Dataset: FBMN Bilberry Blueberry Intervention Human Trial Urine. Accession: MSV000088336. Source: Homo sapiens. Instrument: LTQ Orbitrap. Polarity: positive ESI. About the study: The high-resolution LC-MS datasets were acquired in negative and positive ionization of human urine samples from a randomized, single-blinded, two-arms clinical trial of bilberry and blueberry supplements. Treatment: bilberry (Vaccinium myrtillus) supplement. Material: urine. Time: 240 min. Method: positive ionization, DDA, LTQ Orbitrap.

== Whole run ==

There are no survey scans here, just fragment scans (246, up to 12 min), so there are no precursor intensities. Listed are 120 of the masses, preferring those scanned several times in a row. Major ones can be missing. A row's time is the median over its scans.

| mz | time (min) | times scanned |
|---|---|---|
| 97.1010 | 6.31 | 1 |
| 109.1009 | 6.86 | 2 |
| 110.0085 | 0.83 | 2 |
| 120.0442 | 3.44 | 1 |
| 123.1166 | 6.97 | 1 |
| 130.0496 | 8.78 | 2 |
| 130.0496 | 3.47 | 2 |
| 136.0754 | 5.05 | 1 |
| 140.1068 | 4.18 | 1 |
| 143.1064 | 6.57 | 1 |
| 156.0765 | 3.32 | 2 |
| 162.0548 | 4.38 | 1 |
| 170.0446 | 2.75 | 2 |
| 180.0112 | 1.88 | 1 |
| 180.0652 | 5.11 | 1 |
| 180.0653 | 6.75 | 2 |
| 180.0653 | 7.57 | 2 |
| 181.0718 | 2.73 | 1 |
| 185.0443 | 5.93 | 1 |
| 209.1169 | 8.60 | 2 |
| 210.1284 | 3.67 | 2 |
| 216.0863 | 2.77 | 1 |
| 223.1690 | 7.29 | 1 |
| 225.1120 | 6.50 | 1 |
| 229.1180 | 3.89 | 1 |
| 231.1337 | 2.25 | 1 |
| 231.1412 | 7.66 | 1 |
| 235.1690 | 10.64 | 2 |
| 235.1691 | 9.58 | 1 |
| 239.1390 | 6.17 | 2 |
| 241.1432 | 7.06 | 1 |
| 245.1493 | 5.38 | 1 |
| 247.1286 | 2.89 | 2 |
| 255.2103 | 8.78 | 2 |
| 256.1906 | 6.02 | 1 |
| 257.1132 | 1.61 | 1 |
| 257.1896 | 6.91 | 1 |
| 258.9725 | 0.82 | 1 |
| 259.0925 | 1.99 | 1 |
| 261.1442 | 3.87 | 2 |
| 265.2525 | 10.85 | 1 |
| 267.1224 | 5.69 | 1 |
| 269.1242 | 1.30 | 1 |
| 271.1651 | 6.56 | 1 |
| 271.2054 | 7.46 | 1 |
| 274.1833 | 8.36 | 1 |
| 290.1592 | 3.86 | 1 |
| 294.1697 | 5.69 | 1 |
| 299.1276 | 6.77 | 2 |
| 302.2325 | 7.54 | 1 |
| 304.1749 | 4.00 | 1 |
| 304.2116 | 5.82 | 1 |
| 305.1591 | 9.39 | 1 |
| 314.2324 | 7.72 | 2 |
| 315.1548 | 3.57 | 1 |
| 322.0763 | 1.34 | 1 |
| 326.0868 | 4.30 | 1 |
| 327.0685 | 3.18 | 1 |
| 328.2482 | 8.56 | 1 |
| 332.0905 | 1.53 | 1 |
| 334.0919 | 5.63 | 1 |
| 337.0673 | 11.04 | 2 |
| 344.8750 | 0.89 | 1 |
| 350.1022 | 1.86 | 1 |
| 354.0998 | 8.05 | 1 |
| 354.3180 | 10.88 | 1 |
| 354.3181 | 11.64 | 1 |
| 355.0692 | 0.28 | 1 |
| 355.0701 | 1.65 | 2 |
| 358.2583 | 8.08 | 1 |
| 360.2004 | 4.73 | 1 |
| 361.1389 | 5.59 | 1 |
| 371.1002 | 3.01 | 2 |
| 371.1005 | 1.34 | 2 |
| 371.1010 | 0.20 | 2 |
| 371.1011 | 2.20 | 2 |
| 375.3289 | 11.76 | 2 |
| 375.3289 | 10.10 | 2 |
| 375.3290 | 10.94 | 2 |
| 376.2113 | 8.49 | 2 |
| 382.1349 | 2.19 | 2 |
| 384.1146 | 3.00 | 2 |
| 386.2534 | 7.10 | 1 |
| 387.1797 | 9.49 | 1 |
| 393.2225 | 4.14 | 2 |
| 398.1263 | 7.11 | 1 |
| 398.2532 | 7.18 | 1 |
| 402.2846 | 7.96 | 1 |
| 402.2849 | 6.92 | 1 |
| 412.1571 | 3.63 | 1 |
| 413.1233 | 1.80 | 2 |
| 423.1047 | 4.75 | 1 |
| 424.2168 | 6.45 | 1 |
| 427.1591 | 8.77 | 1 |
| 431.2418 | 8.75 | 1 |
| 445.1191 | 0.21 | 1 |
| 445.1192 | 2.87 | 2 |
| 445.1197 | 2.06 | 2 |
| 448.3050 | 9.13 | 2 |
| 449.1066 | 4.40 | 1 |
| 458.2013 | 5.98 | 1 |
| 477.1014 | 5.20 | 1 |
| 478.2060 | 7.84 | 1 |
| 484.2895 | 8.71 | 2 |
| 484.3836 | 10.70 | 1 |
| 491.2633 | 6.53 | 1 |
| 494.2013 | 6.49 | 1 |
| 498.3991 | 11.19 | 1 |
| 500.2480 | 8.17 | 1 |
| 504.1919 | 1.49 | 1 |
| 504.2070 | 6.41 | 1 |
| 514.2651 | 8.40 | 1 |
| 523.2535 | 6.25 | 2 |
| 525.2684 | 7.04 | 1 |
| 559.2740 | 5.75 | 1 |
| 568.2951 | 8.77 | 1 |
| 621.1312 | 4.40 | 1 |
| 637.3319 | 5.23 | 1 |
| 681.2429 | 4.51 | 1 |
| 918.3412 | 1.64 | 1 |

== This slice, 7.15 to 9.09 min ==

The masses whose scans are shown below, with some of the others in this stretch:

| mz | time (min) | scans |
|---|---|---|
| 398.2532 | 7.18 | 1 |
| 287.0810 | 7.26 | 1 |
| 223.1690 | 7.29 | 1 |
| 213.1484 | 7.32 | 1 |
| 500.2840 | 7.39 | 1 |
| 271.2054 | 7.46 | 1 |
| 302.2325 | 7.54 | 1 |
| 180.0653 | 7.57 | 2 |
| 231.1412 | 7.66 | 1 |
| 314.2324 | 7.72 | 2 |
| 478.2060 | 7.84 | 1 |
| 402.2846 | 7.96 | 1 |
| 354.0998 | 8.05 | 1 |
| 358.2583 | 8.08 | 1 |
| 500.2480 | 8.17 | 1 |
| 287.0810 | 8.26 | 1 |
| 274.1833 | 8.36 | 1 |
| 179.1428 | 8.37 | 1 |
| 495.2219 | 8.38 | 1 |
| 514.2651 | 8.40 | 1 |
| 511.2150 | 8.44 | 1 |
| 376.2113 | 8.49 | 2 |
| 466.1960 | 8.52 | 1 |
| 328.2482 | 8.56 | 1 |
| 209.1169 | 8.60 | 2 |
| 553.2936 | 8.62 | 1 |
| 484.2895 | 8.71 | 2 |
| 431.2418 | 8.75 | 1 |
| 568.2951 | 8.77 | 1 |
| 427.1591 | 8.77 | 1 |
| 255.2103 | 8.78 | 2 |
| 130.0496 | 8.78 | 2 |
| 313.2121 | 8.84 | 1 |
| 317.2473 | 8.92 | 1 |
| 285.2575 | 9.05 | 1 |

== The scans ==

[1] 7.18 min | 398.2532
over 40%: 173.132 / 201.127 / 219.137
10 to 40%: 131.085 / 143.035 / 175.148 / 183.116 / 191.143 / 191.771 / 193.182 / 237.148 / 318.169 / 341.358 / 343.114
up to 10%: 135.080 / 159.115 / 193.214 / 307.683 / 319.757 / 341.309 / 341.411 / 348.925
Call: The ion is C21H36NO6+. Confidence 0.98. Class: Fatty Acyls.
Assigned peaks:
  m/z 318.169 C18H24NO4+
  m/z 237.148 C14H21O3+
  m/z 219.137 C14H19O2+
  m/z 201.127 C14H17O+
  m/z 191.143 C13H19O+
  m/z 183.116 C14H15+
  m/z 175.148 C13H19+
  m/z 173.132 C13H17+
  m/z 135.080 C9H11O+
  m/z 131.085 C10H11+

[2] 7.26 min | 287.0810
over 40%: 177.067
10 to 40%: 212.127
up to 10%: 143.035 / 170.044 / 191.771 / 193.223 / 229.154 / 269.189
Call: C9H21O6P2+; most likely C9H20O6P2 as [M+H]+. No structure assigned. A better scan would help confirm this. Confidence 0.71.
Assigned peaks:
  m/z 177.067 C7H14O3P+
Structure candidates for C9H20O6P2 [M+H]+, most likely first:
  CCC1(COP(C)(=O)OC)COP(C)(=O)OC1, p=0.27
  something else, p=0.73

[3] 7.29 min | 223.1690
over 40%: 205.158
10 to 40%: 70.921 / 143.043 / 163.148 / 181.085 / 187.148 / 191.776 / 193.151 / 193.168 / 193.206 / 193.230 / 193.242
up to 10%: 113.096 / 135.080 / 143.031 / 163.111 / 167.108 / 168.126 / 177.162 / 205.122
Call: The ion is C14H23O2+. Confidence 0.98.
Assigned peaks:
  m/z 205.158 C14H21O+ (loss of H2O)
  m/z 187.148 C14H19+ (loss of 2 H2O)
  m/z 163.148 C12H19+ (loss of C2H4O2)
  m/z 163.111 C11H15O+ (loss of C3H8O)
  m/z 135.080 C9H11O+ (loss of C5H12O)
  m/z 113.096 C7H13O+
Structure candidates for C14H22O2 [M+H]+, most likely first:
  2-hydroxy-8-methyltricyclo[7.3.1.02,7]tridecan-13-one, CC1C2CCCC(C2=O)C2(O)CCCCC12, p=0.06
  CC1CCC2(O)C(=O)CCC3C(C12)C3(C)C, p=0.04
  something else, p=0.90

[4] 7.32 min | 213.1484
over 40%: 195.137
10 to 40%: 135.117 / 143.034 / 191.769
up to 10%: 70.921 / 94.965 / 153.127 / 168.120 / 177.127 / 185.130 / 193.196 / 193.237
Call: C12H21O3+; most likely C12H20O3 as [M+H]+. No structure assigned. Confidence 0.91.
Assigned peaks:
  m/z 195.137 C12H19O2+ (loss of H2O)
  m/z 177.127 C12H17O+ (loss of 2 H2O)
  m/z 153.127 C10H17O+ (loss of C2H4O2)
  m/z 135.117 C10H15+ (loss of C2H6O3)
Structure candidates for C12H20O3 [M+H]+, most likely first:
  Dihydrojasmonic Acid, CCCCCC1C(=O)CCC1CC(=O)O, p=0.22
  something else, p=0.78

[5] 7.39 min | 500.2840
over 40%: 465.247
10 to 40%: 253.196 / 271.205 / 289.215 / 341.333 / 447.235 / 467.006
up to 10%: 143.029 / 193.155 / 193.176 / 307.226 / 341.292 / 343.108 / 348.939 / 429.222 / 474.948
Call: C25H42NO9+; most likely C25H38O9 as [M+NH4]+. No structure assigned. Confidence 0.94.
Assigned peaks:
  m/z 465.247 C25H37O8+ (loss of H2O + NH3)
  m/z 447.235 C25H35O7+ (loss of 2 H2O + NH3)
  m/z 307.226 C19H31O3+
  m/z 289.215 C19H29O2+
  m/z 271.205 C19H27O+
Structure candidates for C25H38O9 [M+NH4]+, most likely first:
  11-beta-hydroxyandrosterone-3-glucuronide, CC12CC(O)C3C(CCC4CC(OC5OC(C(=O)O)C(O)C(O)C5O)CCC43C)C1CCC2=O, p=0.29
  CC12CC(O)C3C(CCC4CC(OC(=O)C(O)C(O)C(O)C(O)C=O)CCC43C)C1CCC2=O, p=0.05
  something else, p=0.66

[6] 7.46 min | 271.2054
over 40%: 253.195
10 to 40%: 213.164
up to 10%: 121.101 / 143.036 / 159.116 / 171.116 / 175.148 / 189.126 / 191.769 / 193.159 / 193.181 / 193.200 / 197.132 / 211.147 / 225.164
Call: The ion is C19H27O+. Confidence 1.00.
Assigned peaks:
  m/z 253.195 C19H25+ (loss of H2O)
  m/z 225.164 C17H21+ (loss of C2H6O)
  m/z 213.164 C16H21+ (loss of C3H6O)
  m/z 211.147 C16H19+ (loss of C3H8O)
  m/z 197.132 C15H17+ (loss of C4H10O)
  m/z 193.159 C13H21O+ (loss of C6H6)
  m/z 189.126 C13H17O+ (loss of C6H10)
  m/z 175.148 C13H19+ (loss of C6H8O)
  m/z 171.116 C13H15+
  m/z 159.116 C12H15+
  m/z 121.101 C9H13+

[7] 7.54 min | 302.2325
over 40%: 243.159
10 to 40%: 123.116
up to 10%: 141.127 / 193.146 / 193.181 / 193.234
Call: The ion is C16H32NO4+. Confidence 0.94.
Assigned peaks:
  m/z 243.159 C13H23O4+ (loss of C3H9N)
  m/z 141.127 C9H17O+
  m/z 123.116 C9H15+

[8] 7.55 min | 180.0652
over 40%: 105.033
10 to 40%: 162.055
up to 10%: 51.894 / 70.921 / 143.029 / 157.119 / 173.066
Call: C9H10NO3+; most likely C9H9NO3 as [M+H]+. No structure assigned. A better scan would help confirm this. Confidence 0.91.
Assigned peaks:
  m/z 162.055 C9H8NO2+ (loss of H2O)
  m/z 105.033 C7H5O+ (loss of C2H5NO2)
Structure candidates for C9H9NO3 [M+H]+, most likely first:
  Hippuric acid, O=C(O)CNC(=O)c1ccccc1, p=0.43
  O=C(O)CNC=C1C=CC=CC1=O, p=0.03
  something else, p=0.54

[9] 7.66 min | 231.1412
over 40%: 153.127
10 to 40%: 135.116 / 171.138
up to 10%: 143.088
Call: The ion is C12H23O2S+. Confidence 0.99.
Assigned peaks:
  m/z 171.138 C10H19O2+ (loss of C2H4S)
  m/z 153.127 C10H17O+ (loss of C2H6OS)
  m/z 143.088 C8H15S+ (loss of C4H8O2)
  m/z 135.116 C10H15+

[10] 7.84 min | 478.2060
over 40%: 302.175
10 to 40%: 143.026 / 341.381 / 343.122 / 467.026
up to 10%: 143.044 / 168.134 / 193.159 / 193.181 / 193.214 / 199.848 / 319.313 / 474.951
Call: Tentative composition C24H32NO9+. A better scan would help confirm this. Confidence 0.86.
Assigned peaks:
  m/z 302.175 C18H24NO3+

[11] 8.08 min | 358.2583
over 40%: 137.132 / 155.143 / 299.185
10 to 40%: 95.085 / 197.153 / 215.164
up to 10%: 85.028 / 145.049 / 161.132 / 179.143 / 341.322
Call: The ion is C19H36NO5+. Confidence 0.99.
Assigned peaks:
  m/z 299.185 C16H27O5+ (loss of C3H9N)
  m/z 215.164 C12H23O3+
  m/z 197.153 C12H21O2+
  m/z 179.143 C12H19O+
  m/z 161.132 C12H17+
  m/z 155.143 C10H19O+
  m/z 145.049 C6H9O4+
  m/z 137.132 C10H17+
  m/z 95.085 C7H11+
  m/z 85.028 C4H5O2+

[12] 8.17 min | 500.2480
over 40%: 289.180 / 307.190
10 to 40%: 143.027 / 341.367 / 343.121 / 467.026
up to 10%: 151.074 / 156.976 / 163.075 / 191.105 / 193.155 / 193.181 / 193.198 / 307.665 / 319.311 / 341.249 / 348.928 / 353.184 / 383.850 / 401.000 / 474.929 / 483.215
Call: Tentative composition C24H38NO10+. A better scan would help confirm this. Confidence 0.78.
Assigned peaks:
  m/z 307.190 C18H27O4+
  m/z 289.180 C18H25O3+
  m/z 163.075 C10H11O2+
  m/z 151.074 C9H11O2+

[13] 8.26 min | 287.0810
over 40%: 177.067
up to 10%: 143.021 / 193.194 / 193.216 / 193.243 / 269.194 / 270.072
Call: Tentative composition C9H21O6P2+. A better scan would help confirm this. Confidence 0.70.
Assigned peaks:
  m/z 177.067 C7H14O3P+
Structure candidates for C9H20O6P2 [M+H]+, most likely first:
  CCC1(COP(C)(=O)OC)COP(C)(=O)OC1, p=0.25
  something else, p=0.75

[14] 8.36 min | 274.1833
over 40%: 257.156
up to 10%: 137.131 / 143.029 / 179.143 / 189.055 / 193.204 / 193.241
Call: Tentative composition C14H28NO2S+. Confidence 0.70.
Assigned peaks:
  m/z 257.156 C14H25O2S+ (loss of NH3)
  m/z 179.143 C12H19O+

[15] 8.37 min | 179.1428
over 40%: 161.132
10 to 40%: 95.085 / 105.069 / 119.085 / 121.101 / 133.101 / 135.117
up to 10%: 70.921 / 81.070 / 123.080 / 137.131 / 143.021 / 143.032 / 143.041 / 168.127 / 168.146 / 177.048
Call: C12H19O+; most likely C12H18O as [M+H]+. No structure assigned. Confidence 0.72.
Assigned peaks:
  m/z 161.132 C12H17+ (loss of H2O)
  m/z 137.131 C10H17+ (loss of C2H2O)
  m/z 135.117 C10H15+ (loss of C2H4O)
  m/z 133.101 C10H13+ (loss of C2H6O)
  m/z 123.080 C8H11O+ (loss of C4H8)
  m/z 121.101 C9H13+ (loss of C3H6O)
  m/z 119.085 C9H11+ (loss of C3H8O)
  m/z 105.069 C8H9+ (loss of C4H10O)
  m/z 95.085 C7H11+ (loss of C5H8O)
  m/z 81.070 C6H9+ (loss of C6H10O)

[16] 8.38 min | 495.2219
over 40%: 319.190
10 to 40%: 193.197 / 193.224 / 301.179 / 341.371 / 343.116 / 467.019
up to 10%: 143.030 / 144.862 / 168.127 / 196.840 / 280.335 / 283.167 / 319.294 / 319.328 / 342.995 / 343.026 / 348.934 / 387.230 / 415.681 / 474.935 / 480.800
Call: Tentative composition C25H35O10+. Confidence 0.69.
Assigned peaks:
  m/z 319.190 C19H27O4+
  m/z 301.179 C19H25O3+

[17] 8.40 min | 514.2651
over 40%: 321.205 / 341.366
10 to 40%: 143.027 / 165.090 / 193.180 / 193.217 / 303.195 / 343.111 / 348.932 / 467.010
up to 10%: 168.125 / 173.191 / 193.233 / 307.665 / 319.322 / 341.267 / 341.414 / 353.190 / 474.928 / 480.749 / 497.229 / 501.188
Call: Tentative composition C25H40NO10+. Confidence 0.60.
Assigned peaks:
  m/z 341.267 C20H37O4+
  m/z 321.205 C19H29O4+
  m/z 303.195 C19H27O3+
  m/z 165.090 C10H13O2+

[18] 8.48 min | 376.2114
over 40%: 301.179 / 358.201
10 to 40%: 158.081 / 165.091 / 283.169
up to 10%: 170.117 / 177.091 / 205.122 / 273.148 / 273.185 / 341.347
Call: C21H30NO5+; most likely C21H29NO5 as [M+H]+. No structure assigned. Confidence 0.75.
Assigned peaks:
  m/z 358.201 C21H28NO4+ (loss of H2O)
  m/z 301.179 C19H25O3+ (loss of C2H5NO2)
  m/z 283.169 C19H23O2+ (loss of C2H7NO3)
  m/z 273.185 C18H25O2+
  m/z 273.148 C17H21O3+
  m/z 205.122 C13H17O2+
  m/z 177.091 C11H13O2+
  m/z 170.117 C9H16NO2+
  m/z 165.091 C10H13O2+
  m/z 158.081 C7H12NO3+

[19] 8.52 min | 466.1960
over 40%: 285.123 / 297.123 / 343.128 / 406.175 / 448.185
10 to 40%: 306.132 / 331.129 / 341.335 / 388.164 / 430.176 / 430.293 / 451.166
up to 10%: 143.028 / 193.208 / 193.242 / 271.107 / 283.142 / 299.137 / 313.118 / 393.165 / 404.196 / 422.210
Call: C25H28N3O6+; most likely C25H27N3O6 as [M+H]+. No structure assigned. Confidence 0.94.
Assigned peaks:
  m/z 448.185 C25H26N3O5+ (loss of H2O)
  m/z 430.176 C25H24N3O4+ (loss of 2 H2O)
  m/z 406.175 C23H24N3O4+ (loss of C2H4O2)
  m/z 404.196 C24H26N3O3+ (loss of CH2O3)
  m/z 388.164 C23H22N3O3+ (loss of C2H6O3)
  m/z 343.128 C18H19N2O5+
  m/z 331.129 C17H19N2O5+
  m/z 313.118 C17H17N2O4+
  m/z 306.132 C16H20NO5+
  m/z 297.123 C17H17N2O3+
  m/z 285.123 C16H17N2O3+
  m/z 283.142 C17H19N2O2+
  m/z 271.107 C15H15N2O3+
Structure candidates for C25H27N3O6 [M+H]+, most likely first:
  Uroerythrin, C=CC1=C(C)C(=O)N=C1C=c1[nH]c(=Cc2[nH]c(O)c(C)c2CCC(=O)O)c(CCC(=O)O)c1C, p=0.25
  C=CC1=C(C)C(=Cc2[nH]c(C=C3NC(=O)C(C)=C3CCC(=O)O)c(CCC(=O)O)c2C)NC1=O, p=0.23
  something else, p=0.52

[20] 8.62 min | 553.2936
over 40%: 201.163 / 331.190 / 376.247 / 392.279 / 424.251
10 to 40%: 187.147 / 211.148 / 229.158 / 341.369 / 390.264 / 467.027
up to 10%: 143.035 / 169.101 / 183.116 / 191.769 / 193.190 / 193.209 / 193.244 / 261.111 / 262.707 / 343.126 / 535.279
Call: Tentative composition C28H45N2O7S+. Confidence 0.58.
Assigned peaks:
  m/z 424.251 C23H38NO4S+
  m/z 392.279 C23H38NO4+
  m/z 390.264 C23H36NO4+
  m/z 376.247 C22H34NO4+
  m/z 331.190 C20H27O4+
  m/z 261.111 C15H17O4+
  m/z 229.158 C16H21O+
  m/z 211.148 C16H19+
  m/z 201.163 C15H21+
  m/z 187.147 C14H19+
  m/z 183.116 C14H15+
  m/z 169.101 C13H13+

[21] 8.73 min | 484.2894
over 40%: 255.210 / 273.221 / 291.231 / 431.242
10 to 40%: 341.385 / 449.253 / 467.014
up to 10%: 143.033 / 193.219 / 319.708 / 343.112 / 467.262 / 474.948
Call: Tentatively Androsterone glucuronide, CC12CCC3C(CCC4CC(OC5OC(C(=O)O)C(O)C(O)C5O)CCC43C)C1CCC2=O or a related isomer (C25H38O8, [M+NH4]+). Confidence 0.55. Class: Steroids and steroid derivatives.
Assigned peaks:
  m/z 467.262 C25H39O8+ (loss of NH3)
  m/z 449.253 C25H37O7+ (loss of H2O + NH3)
  m/z 431.242 C25H35O6+ (loss of 2 H2O + NH3)
  m/z 291.231 C19H31O2+
  m/z 273.221 C19H29O+
  m/z 255.210 C19H27+

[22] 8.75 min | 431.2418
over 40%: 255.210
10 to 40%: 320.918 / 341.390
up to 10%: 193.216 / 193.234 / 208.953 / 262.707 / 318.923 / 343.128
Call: Appears at about the same time as scan 21, and the two masses fit one molecule, C25H38O8, as [M+NH4]+ there and [M+H-2H2O]+ here. So this ion is probably C25H35O6+.
Assigned peaks:
  m/z 255.210 C19H27+

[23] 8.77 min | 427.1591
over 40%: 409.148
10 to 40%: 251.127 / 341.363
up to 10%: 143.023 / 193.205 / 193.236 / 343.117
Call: Losses from the precursor: H2O to 409.148, C6H8O6 to 251.127. Candidate ion formulas, none certain: C21H23N4O6+ 0.09. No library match.

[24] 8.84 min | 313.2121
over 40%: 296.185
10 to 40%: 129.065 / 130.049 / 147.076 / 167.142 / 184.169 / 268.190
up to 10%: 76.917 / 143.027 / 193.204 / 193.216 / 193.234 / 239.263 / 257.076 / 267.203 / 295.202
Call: C16H29N2O4+; most likely C16H28N2O4 as [M+H]+. No structure assigned. Confidence 0.76.
Assigned peaks:
  m/z 296.185 C16H26NO4+ (loss of NH3)
  m/z 295.202 C16H27N2O3+ (loss of H2O)
  m/z 268.190 C15H26NO3+ (loss of CH3NO)
  m/z 184.169 C11H22NO+
  m/z 147.076 C5H11N2O3+
  m/z 130.049 C5H8NO3+
  m/z 129.065 C5H9N2O2+

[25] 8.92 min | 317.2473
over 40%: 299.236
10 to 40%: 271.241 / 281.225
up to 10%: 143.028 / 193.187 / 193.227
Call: C21H33O2+; most likely C21H32O2 as [M+H]+. No structure assigned. A better scan would help confirm this. Confidence 0.87.
Assigned peaks:
  m/z 299.236 C21H31O+ (loss of H2O)
  m/z 281.225 C21H29+ (loss of 2 H2O)
  m/z 271.241 C20H31+ (loss of CH2O2)
Structure candidates, most likely first:
  5beta-pregnan-3,20-dione, CC(=O)C1CCC2C3CCC4CC(=O)CCC4(C)C3CCC12C as [M+H]+, p=0.29
  pregnenolone, CC(=O)C1CCC2C3CC=C4CC(O)CCC4(C)C3CCC12C as [M+H]+, p=0.20
  11-Keto-pregnanediol, CC(O)C1CCC2C3CCC4CC(O)CCC4(C)C3C(=O)CC12C as [M+H-H2O]+, p=0.04
  something else, p=0.47

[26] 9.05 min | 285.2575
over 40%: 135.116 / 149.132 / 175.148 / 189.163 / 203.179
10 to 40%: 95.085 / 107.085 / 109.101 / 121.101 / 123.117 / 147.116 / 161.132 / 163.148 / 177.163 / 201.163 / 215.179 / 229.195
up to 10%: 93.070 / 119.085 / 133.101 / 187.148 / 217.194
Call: The ion is C21H33+. Confidence 1.00.
Assigned peaks:
  m/z 229.195 C17H25+ (loss of C4H8)
  m/z 217.194 C16H25+ (loss of C5H8)
  m/z 215.179 C16H23+ (loss of C5H10)
  m/z 203.179 C15H23+ (loss of C6H10)
  m/z 201.163 C15H21+ (loss of C6H12)
  m/z 189.163 C14H21+ (loss of C7H12)
  m/z 187.148 C14H19+ (loss of C7H14)
  m/z 177.163 C13H21+
  m/z 175.148 C13H19+
  m/z 163.148 C12H19+
  m/z 161.132 C12H17+
  m/z 149.132 C11H17+
  m/z 147.116 C11H15+
  m/z 135.116 C10H15+
  m/z 133.101 C10H13+
  m/z 123.117 C9H15+
  m/z 121.101 C9H13+
  m/z 119.085 C9H11+
  m/z 109.101 C8H13+
  m/z 107.085 C8H11+
  m/z 95.085 C7H11+
  m/z 93.070 C7H9+

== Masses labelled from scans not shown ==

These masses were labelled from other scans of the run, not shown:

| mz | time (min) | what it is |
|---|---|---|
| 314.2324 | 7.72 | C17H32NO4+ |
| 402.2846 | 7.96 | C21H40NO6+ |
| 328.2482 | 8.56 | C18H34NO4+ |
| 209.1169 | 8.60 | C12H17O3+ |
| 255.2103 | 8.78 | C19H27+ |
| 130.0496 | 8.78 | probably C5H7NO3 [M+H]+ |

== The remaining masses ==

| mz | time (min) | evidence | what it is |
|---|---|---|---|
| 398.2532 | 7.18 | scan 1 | C21H36NO6+ |
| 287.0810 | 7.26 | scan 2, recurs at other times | probably C9H20O6P2 [M+H]+ (perhaps background, or a peak's tail) |
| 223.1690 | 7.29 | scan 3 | C14H23O2+ |
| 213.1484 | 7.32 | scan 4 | probably C12H20O3 [M+H]+ |
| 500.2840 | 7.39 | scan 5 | probably C25H38O9 [M+NH4]+ |
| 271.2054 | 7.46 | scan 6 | C19H27O+ |
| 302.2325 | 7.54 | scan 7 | C16H32NO4+ |
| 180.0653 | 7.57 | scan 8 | probably C9H9NO3 [M+H]+ |
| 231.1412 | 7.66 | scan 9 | C12H23O2S+ |
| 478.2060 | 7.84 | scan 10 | tentatively C24H32NO9+ |
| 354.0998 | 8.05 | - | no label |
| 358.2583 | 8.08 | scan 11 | C19H36NO5+ |
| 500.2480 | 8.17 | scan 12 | tentatively C24H38NO10+ |
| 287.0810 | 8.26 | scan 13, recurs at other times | tentatively C9H21O6P2+ (perhaps background, or a peak's tail) |
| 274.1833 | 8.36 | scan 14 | tentatively C14H28NO2S+ |
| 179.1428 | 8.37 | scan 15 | probably C12H18O [M+H]+ |
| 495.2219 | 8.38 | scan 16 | tentatively C25H35O10+ |
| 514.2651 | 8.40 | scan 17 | tentatively C25H40NO10+ |
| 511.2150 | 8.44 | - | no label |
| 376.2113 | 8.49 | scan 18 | probably C21H29NO5 [M+H]+ |
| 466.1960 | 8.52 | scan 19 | probably C25H27N3O6 [M+H]+ |
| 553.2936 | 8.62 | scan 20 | tentatively C28H45N2O7S+ |
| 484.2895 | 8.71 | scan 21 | tentatively Androsterone glucuronide or an isomer, C25H38O8 [M+NH4]+ |
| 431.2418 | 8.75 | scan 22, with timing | probably [M+H-2H2O]+ of the molecule that gives 484.2895 (tentatively Androsterone glucuronide or an isomer) |
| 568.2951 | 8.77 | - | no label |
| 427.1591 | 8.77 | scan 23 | no label |
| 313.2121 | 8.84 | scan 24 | probably C16H28N2O4 [M+H]+ |
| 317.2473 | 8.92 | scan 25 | probably C21H32O2 [M+H]+ |
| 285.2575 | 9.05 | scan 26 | C21H33+ |

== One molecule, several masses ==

- At 8.71 min, 2 masses probably come from one molecule, tentatively Androsterone glucuronide or an isomer (C25H38O8): 484.2895 [M+NH4]+ and 431.2418 [M+H-2H2O]+.